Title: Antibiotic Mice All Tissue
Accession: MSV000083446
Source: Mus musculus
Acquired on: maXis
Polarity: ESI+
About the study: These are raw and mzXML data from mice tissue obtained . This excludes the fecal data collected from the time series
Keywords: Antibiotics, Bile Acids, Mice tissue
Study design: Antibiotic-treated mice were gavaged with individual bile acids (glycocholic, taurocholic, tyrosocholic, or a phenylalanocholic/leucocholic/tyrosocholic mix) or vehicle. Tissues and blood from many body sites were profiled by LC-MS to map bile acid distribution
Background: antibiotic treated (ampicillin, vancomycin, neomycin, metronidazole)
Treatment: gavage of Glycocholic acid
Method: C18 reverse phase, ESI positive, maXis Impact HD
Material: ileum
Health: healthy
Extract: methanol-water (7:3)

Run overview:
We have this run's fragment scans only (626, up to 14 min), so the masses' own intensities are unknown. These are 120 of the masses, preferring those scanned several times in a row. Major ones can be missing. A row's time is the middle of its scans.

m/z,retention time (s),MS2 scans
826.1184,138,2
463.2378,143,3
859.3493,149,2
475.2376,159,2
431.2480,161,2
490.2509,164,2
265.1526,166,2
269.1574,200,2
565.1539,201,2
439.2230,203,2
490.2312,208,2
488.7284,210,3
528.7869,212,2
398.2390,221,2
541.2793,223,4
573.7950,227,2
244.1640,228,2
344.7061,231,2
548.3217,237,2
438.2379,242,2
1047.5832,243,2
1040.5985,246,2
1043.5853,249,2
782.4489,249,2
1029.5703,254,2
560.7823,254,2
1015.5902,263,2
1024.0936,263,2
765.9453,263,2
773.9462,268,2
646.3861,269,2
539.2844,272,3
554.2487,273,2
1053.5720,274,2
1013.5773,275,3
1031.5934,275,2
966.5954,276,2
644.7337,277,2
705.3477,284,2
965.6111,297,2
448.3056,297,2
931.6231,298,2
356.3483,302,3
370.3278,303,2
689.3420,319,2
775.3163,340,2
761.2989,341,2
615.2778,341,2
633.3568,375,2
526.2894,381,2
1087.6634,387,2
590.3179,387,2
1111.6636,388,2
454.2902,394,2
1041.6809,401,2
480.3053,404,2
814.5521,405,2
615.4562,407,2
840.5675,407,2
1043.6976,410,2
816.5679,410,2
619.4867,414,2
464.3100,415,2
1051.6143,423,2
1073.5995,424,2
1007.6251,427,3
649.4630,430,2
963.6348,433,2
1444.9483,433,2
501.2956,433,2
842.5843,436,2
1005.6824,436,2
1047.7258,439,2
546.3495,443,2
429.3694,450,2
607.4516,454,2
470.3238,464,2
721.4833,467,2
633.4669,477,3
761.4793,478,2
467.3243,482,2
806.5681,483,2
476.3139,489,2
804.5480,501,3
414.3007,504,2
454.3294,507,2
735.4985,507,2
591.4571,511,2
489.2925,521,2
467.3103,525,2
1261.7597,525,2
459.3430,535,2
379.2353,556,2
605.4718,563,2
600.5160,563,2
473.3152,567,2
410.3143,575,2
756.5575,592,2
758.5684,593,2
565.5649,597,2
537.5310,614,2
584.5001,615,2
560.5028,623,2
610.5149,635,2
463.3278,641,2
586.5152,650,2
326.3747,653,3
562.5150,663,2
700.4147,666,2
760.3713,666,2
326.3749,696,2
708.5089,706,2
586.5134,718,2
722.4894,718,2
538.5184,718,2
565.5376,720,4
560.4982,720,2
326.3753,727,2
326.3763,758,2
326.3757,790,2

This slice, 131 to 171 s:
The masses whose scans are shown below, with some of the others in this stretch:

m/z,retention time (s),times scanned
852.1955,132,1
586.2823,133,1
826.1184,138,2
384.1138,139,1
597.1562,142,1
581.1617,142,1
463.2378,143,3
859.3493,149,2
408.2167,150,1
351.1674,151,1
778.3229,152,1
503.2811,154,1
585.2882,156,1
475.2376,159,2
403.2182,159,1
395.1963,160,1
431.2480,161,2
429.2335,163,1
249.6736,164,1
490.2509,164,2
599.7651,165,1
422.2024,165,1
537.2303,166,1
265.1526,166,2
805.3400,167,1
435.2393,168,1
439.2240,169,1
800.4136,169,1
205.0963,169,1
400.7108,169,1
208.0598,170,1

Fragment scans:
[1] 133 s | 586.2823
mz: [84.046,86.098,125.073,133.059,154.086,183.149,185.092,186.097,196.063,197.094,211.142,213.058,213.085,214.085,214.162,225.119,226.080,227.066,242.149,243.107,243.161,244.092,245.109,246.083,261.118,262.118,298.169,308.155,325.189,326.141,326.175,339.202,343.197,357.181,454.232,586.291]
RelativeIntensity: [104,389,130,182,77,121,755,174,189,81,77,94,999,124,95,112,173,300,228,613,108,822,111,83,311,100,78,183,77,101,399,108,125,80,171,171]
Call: C24H40N7O10+; most likely C24H39N7O10 as [M+H]+. No structure assigned.
Assigned peaks:
- 357.181: C20H25N2O4+
- 308.155: C10H22N5O6+
- 298.169: C9H24N5O6+
- 262.118: C13H16N3O3+
- 261.118: C9H17N4O5+
- 242.149: C11H20N3O3+
- 226.080: C9H12N3O4+
- 225.119: C6H17N4O5+
- 214.085: C13H12NO2+
- 211.142: C11H19N2O2+
- 185.092: C8H13N2O3+
- 183.149: C10H19N2O+
- 154.086: C8H12NO2+
Chance of each structure for C24H39N7O10 [M+H]+:
- CC(C)CC(NC(=O)C1CCCN1C(=O)C(N)CC(=O)O)C(=O)NC(CCC(N)=O)C(=O)NC(CC(N)=O)C(=O)O (in silico), p=0.12
- none of these, p=0.88

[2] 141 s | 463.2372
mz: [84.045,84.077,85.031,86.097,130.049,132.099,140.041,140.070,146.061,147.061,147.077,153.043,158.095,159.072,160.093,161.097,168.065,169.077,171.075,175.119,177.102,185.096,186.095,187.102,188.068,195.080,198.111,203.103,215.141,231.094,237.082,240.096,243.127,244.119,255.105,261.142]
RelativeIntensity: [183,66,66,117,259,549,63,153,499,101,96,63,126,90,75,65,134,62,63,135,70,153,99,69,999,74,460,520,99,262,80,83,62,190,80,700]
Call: Low-mass fragments fit 86.097 C5H12N+, 84.045 C4H6NO+.

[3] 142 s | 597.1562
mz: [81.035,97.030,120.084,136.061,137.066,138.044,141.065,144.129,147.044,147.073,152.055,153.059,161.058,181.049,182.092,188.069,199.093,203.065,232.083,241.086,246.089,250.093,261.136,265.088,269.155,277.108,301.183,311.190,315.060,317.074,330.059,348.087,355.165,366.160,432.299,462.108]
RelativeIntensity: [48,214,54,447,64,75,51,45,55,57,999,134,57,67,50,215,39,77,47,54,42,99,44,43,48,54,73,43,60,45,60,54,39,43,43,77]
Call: Tentative composition C20H26N10O10P+. Likely class: Purine nucleotides.
Chance of each structure for C20H25N10O10P [M+H]+:
- Nc1ncnc2c1ncn2C1OC(COP(=O)(O)OC2C(CO)OC(n3cnc4c(N)ncnc43)C2O)C(O)C1O, p=0.08
- Nc1ncc2ncn(C3OC(COP(=O)(O)C4C(O)C(CO)OC4n4cnc5c(=O)[nH]c(N)nc54)C(O)C3O)c2n1, p=0.07
- CC1OC(n2cnc3c(N)ncnc32)C(O)C1OP(=O)(O)OCC1OC(n2cnc3c(=O)[nH]c(N)nc32)C(O)C1O, p=0.05
- Nc1nc2c(ncn2C2OC(CO)C(O)C2OP(=O)(O)OCC2OC(n3cnc4c(N)ncnc43)CC2O)c(=O)[nH]1, p=0.05
- Nc1nc2c(ncn2C2OC(CO)C(O)C2OP(=O)(O)OCC2CC(O)C(n3cnc4c(N)ncnc43)O2)c(=O)[nH]1, p=0.04
- none of these, p=0.71

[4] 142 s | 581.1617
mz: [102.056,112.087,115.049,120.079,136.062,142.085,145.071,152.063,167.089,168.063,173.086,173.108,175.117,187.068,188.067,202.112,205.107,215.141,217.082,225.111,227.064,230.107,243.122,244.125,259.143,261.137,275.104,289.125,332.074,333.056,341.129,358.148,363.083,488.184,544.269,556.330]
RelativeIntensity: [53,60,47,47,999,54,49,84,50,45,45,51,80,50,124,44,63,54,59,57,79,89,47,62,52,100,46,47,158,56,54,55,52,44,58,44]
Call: Tentative composition C20H26N10O9P+. This scan alone may not settle the call.
Assigned peaks:
- 145.071: C4H9N4O2+
- 120.079: C8H10N+
- 115.049: C4H7N2O2+
- 112.087: C5H10N3+
Chance of each structure for C20H25N10O9P [M+H]+:
- Nc1nc2c(ncn2C2CC(O)C(COP(=O)(O)OC3CC(n4cnc5c(N)ncnc54)OC3CO)O2)c(=O)[nH]1, p=0.22
- Nc1nc2c(ncn2C2CC(OP(=O)(O)OCC3OC(n4cnc5c(N)ncnc54)CC3O)C(CO)O2)c(=O)[nH]1, p=0.05
- Nc1ncc2ncn(C3CC(OP(=O)(O)OCC4OC(n5cnc6c(=O)[nH]c(N)nc65)CC4O)C(CO)O3)c2n1, p=0.05
- Nc1nc2c(ncn2C2OC(CO)CC2OP(=O)(O)OCC2OC(n3cnc4c(N)ncnc43)CC2O)c(=O)[nH]1, p=0.03
- Nc1nc2c(ncn2C2CC(O)C(COP(=O)(O)OCC3OC(n4cnc5c(N)ncnc54)CC3O)O2)c(=O)[nH]1, p=0.03
- none of these, p=0.62

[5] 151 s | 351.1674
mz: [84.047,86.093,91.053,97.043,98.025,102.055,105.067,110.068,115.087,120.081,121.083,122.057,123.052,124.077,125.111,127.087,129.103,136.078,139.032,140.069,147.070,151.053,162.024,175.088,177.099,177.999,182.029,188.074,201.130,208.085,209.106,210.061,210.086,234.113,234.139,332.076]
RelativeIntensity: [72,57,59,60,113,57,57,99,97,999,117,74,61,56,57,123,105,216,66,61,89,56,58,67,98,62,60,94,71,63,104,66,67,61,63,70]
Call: Low-mass fragments fit 120.081 C8H10N+, 115.087 C5H11N2O+, 102.055 C4H8NO2+, 98.025 C4H4NO2+.

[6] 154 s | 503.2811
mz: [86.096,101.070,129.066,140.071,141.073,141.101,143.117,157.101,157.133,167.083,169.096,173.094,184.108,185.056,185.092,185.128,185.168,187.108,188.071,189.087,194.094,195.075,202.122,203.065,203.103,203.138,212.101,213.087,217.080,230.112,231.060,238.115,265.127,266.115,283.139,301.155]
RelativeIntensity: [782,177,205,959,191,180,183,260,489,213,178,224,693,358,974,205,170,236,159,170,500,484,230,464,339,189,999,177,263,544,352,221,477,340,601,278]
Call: C21H39N6O8+; most likely C21H38N6O8 as [M+H]+. No structure assigned.
Assigned peaks:
- 266.115: C17H16NO2+
- 230.112: C9H16N3O4+
- 212.101: C9H14N3O3+
- 203.138: C9H19N2O3+
- 202.122: C13H16NO+
- 195.075: C9H11N2O3+
- 188.071: C11H10NO2+
- 187.108: C8H15N2O3+
- 185.128: C9H17N2O2+
- 185.092: C8H13N2O3+
- 184.108: C8H14N3O2+
- 169.096: C8H13N2O2+
- 157.133: C8H17N2O+
- 157.101: C12H13+
- 143.117: C7H15N2O+
- 141.101: C7H13N2O+
- 140.071: C7H10NO2+
- 129.066: C5H9N2O2+
- 101.070: C4H9N2O+
- 86.096: C5H12N+
Chance of each structure for C21H38N6O8 [M+H]+:
- CC(C)CC(NC(=O)C(C)NC(=O)C(NC(=O)C(N)CCC(N)=O)C(C)O)C(=O)NC(C)C(=O)O (in silico), p=0.13
- none of these, p=0.87

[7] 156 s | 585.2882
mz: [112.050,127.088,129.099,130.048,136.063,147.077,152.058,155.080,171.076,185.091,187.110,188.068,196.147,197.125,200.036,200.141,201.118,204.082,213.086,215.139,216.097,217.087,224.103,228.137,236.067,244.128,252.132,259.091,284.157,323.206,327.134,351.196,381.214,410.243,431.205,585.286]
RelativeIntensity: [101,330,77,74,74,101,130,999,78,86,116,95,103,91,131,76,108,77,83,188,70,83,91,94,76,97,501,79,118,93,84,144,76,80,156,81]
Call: Tentative composition C25H41N6O10+. This scan alone may not settle the call.
Assigned peaks:
- 585.286: C25H41N6O10+ precursor
- 410.243: C24H32N3O3+
- 252.132: C12H18N3O3+
- 244.128: C10H18N3O4+
- 236.067: C10H10N3O4+
- 228.137: C15H18NO+
- 224.103: C10H14N3O3+
- 216.097: C8H14N3O4+
- 215.139: C10H19N2O3+
- 204.082: C15H10N+
- 200.141: C14H18N+
- 197.125: C5H17N4O4+
- 185.091: C8H13N2O3+
- 171.076: C7H11N2O3+
- 155.080: C7H11N2O2+
- 147.077: C5H11N2O3+
- 112.050: C4H6N3O+
Chance of each structure for C25H40N6O10 [M+H]+:
- CC(C)C(NC(=O)C1CCCN1C(=O)C1CCCN1C(=O)CN)C(=O)NC(CO)C(=O)NC(CCC(=O)O)C(=O)O (in silico), p=0.12
- none of these, p=0.88

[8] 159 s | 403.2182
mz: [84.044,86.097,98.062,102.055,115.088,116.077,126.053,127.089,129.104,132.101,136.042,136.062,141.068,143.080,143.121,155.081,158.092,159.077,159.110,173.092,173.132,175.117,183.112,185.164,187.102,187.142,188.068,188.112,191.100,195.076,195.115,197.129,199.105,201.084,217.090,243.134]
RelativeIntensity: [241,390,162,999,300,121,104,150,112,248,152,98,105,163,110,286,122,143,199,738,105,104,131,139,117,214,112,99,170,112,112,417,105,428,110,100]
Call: Tentative composition C17H31N4O7+. The call may need more than this one scan.
Assigned peaks:
- 243.134: C11H19N2O4+ (loss of C6H12N2O3)
- 217.090: C7H13N4O4+ (loss of C10H18O3)
- 201.084: C8H13N2O4+
- 199.105: C4H15N4O5+
- 197.129: C10H17N2O2+
- 195.115: C15H15+
- 195.076: C9H11N2O3+
- 191.100: C7H15N2O4+
- 187.142: C9H19N2O2+
- 185.164: C10H21N2O+
- 183.112: C9H15N2O2+
- 175.117: C6H15N4O2+
- 173.132: C13H17+
- 173.092: C7H13N2O3+
- 159.077: C6H11N2O3+
- 158.092: C6H12N3O2+
- 155.081: C7H11N2O2+
- 143.080: C6H11N2O2+
- 141.068: C11H9+
- 132.101: C6H14NO2+
- 102.055: C4H8NO2+
- 86.097: C5H12N+
- 84.044: C4H6NO+

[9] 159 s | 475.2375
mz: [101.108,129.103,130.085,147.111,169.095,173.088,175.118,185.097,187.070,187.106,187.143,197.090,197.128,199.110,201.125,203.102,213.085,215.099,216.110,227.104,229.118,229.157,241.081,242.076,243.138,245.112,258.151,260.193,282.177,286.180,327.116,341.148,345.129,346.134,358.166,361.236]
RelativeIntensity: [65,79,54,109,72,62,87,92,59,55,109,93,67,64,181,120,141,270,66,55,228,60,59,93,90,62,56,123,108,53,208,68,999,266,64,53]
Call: Low-mass fragments fit 147.111 C6H15N2O2+, 101.108 C5H13N2+.

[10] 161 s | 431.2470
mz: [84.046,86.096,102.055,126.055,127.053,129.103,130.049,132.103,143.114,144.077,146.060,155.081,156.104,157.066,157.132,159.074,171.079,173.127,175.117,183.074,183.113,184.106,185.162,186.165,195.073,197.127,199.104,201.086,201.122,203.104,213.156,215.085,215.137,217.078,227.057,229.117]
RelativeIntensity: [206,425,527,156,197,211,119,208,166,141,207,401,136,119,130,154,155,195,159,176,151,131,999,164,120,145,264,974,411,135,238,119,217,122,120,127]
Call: Low-mass fragments fit 132.103 C6H14NO2+, 129.103 C6H13N2O+, 102.055 C4H8NO2+, 86.096 C5H12N+.

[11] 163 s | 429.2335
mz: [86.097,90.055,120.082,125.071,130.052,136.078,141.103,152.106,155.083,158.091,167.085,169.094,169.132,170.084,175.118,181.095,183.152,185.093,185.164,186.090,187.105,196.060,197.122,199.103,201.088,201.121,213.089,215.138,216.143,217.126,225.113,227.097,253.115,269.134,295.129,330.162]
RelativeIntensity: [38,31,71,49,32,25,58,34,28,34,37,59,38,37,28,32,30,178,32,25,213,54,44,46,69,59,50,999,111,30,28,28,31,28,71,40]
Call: C19H33N4O7+; most likely C19H32N4O7 as [M+H]+. No structure assigned.
Assigned peaks:
- 295.129: C14H19N2O5+ (loss of C5H14N2O2)
- 215.138: C10H19N2O3+
- 213.089: C14H13O2+
- 201.121: C9H17N2O3+
- 201.088: C8H13N2O4+
- 199.103: C4H15N4O5+
- 197.122: C5H17N4O4+
- 196.060: C9H10NO4+
- 185.093: C8H13N2O3+
- 141.103: C7H13N2O+
- 125.071: C6H9N2O+
Chance of each structure for C19H32N4O7 [M+H]+:
- CC(C)C(N)C(=O)NC(CC(=O)O)C(=O)N1CCCC1C(=O)NC(C(=O)O)C(C)C (in silico), p=0.14
- CC(C)C(NC(=O)C1CCCN1C(=O)C(NC(=O)C(N)CC(=O)O)C(C)C)C(=O)O (in silico), p=0.03
- none of these, p=0.83

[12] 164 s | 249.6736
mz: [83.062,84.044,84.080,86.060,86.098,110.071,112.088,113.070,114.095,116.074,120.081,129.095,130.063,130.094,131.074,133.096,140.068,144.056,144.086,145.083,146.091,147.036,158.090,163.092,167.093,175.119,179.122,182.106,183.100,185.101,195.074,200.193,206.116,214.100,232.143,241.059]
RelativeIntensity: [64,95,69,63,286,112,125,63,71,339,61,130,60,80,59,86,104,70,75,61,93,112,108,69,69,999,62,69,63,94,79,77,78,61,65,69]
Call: No annotation.

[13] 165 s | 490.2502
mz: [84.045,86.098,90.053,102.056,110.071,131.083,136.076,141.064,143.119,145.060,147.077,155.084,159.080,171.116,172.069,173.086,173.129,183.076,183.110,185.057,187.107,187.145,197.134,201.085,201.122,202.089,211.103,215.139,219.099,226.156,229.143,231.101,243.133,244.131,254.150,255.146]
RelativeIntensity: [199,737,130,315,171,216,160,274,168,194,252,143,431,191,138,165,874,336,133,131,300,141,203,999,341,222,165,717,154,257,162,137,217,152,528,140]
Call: C20H36N5O9+; most likely C20H35N5O9 as [M+H]+. No structure assigned.
Assigned peaks:
- 254.150: C12H20N3O3+
- 244.131: C15H18NO2+
- 243.133: C11H19N2O4+
- 231.101: C14H15O3+
- 219.099: C13H15O3+
- 215.139: C10H19N2O3+
- 211.103: C5H15N4O5+
- 201.122: C9H17N2O3+
- 201.085: C8H13N2O4+
- 187.145: C9H19N2O2+
- 187.107: C8H15N2O3+
- 183.076: C8H11N2O3+
- 173.129: C8H17N2O2+
- 171.116: C13H15+
- 159.080: C11H11O+
- 155.084: C12H11+
- 147.077: C5H11N2O3+
- 145.060: C5H9N2O3+
- 143.119: C7H15N2O+
- 136.076: C8H10NO+
- 131.083: C5H11N2O2+
- 110.071: C5H8N3+
- 84.045: C4H6NO+
Chance of each structure for C20H35N5O9 [M+H]+:
- CC(C)CC(NC(=O)C(CO)NC(=O)C(C)N)C(=O)NC(CCC(=O)O)C(=O)NC(C)C(=O)O (in silico), p=0.11
- CCC(C)C(NC(=O)C(N)CO)C(=O)NC(CCC(=O)O)C(=O)NC(C)C(=O)NC(C)C(=O)O (in silico), p=0.03
- none of these, p=0.86

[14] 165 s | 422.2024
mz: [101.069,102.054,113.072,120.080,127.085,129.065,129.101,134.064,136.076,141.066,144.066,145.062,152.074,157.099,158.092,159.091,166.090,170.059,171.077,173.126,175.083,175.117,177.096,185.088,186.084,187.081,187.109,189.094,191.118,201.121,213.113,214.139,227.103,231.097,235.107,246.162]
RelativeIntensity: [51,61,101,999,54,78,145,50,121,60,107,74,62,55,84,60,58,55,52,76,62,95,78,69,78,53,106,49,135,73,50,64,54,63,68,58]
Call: Low-mass fragments fit 120.080 C8H10N+, 113.072 C5H9N2O+, 102.054 C4H8NO2+, 101.069 C4H9N2O+.

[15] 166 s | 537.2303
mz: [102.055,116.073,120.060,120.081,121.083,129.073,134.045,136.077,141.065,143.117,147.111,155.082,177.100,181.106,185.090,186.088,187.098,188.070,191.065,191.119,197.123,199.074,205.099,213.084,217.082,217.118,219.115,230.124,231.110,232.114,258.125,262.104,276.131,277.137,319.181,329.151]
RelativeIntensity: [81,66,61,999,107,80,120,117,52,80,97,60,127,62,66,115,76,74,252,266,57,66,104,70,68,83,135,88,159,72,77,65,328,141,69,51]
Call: Low-mass fragments fit 147.111 C6H15N2O2+, 120.081 C8H10N+, 102.055 C4H8NO2+.

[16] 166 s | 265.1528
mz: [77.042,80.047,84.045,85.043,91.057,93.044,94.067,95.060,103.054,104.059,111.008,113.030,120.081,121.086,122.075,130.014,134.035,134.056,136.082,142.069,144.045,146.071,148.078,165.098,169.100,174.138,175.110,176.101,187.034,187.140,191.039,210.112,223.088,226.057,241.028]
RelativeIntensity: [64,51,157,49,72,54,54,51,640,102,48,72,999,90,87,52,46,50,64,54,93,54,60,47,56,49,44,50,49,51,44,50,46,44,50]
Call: C14H21N2O3+; most likely C14H20N2O3 as [M+H]+. No structure assigned.
Assigned peaks:
- 210.112: C11H16NO3+ (loss of C3H5N)
- 175.110: C12H15O+ (loss of C2H6N2O2)
- 169.100: C13H13+
- 144.045: C9H6NO+
- 120.081: C8H10N+ (loss of C6H11NO3)
- 111.008: C5H3O3+ (loss of C9H18N2)
- 103.054: C8H7+ (loss of C6H14N2O3)
- 95.060: C5H7N2+ (loss of C9H14O3)
- 93.044: C5H5N2+ (loss of C9H16O3)
- 84.045: C4H6NO+ (loss of C10H15NO2)

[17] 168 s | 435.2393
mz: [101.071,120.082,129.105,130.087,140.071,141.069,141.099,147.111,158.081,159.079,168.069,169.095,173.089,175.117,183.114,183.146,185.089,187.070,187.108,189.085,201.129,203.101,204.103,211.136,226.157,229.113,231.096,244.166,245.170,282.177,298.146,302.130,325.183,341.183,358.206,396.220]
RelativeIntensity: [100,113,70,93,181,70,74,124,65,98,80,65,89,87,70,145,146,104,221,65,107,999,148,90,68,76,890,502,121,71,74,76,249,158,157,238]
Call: Likely magnesium adduct ion: MgC15H38N3O8Na+.

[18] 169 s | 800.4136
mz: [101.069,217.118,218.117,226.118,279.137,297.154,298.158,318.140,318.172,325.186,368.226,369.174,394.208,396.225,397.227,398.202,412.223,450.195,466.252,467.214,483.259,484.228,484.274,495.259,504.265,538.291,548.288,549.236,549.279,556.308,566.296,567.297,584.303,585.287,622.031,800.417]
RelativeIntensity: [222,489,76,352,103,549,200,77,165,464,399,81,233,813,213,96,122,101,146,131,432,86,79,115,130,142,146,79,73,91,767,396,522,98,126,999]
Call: Tentative composition C34H58N9O13+.
Assigned peaks:
- 800.417: C34H58N9O13+ precursor
- 226.118: C10H16N3O3+
- 218.117: C13H16NO2+

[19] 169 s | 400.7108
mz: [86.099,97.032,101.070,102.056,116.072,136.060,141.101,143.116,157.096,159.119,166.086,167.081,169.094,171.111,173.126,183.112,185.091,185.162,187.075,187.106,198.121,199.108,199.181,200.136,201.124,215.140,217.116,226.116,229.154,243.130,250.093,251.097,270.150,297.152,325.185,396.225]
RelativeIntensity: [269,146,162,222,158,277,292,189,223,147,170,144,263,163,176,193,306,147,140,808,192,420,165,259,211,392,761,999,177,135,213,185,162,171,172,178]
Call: Low-mass fragments fit 102.056 C4H8NO2+, 101.070 C4H9N2O+.

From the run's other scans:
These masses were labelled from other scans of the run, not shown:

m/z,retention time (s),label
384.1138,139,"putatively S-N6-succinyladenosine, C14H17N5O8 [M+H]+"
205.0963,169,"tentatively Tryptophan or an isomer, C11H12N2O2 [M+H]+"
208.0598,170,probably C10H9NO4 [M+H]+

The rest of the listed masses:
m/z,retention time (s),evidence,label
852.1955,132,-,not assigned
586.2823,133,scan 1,probably C24H39N7O10 [M+H]+
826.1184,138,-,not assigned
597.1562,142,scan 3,tentatively C20H26N10O10P+
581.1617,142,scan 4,tentatively C20H26N10O9P+
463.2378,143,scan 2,not assigned
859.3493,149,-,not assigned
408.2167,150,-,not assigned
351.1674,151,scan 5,not assigned
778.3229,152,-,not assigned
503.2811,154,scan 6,probably C21H38N6O8 [M+H]+
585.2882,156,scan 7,tentatively C25H41N6O10+
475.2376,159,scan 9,not assigned
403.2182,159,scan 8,tentatively C17H31N4O7+
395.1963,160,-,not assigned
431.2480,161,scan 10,not assigned
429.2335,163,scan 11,probably C19H32N4O7 [M+H]+
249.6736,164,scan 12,not assigned
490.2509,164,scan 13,probably C20H35N5O9 [M+H]+
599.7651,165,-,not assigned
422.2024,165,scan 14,not assigned
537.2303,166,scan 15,not assigned
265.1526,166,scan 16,probably C14H20N2O3 [M+H]+
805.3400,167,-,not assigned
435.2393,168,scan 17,probably a magnesium adduct ion
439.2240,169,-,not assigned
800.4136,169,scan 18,tentatively C34H58N9O13+
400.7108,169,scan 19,not assigned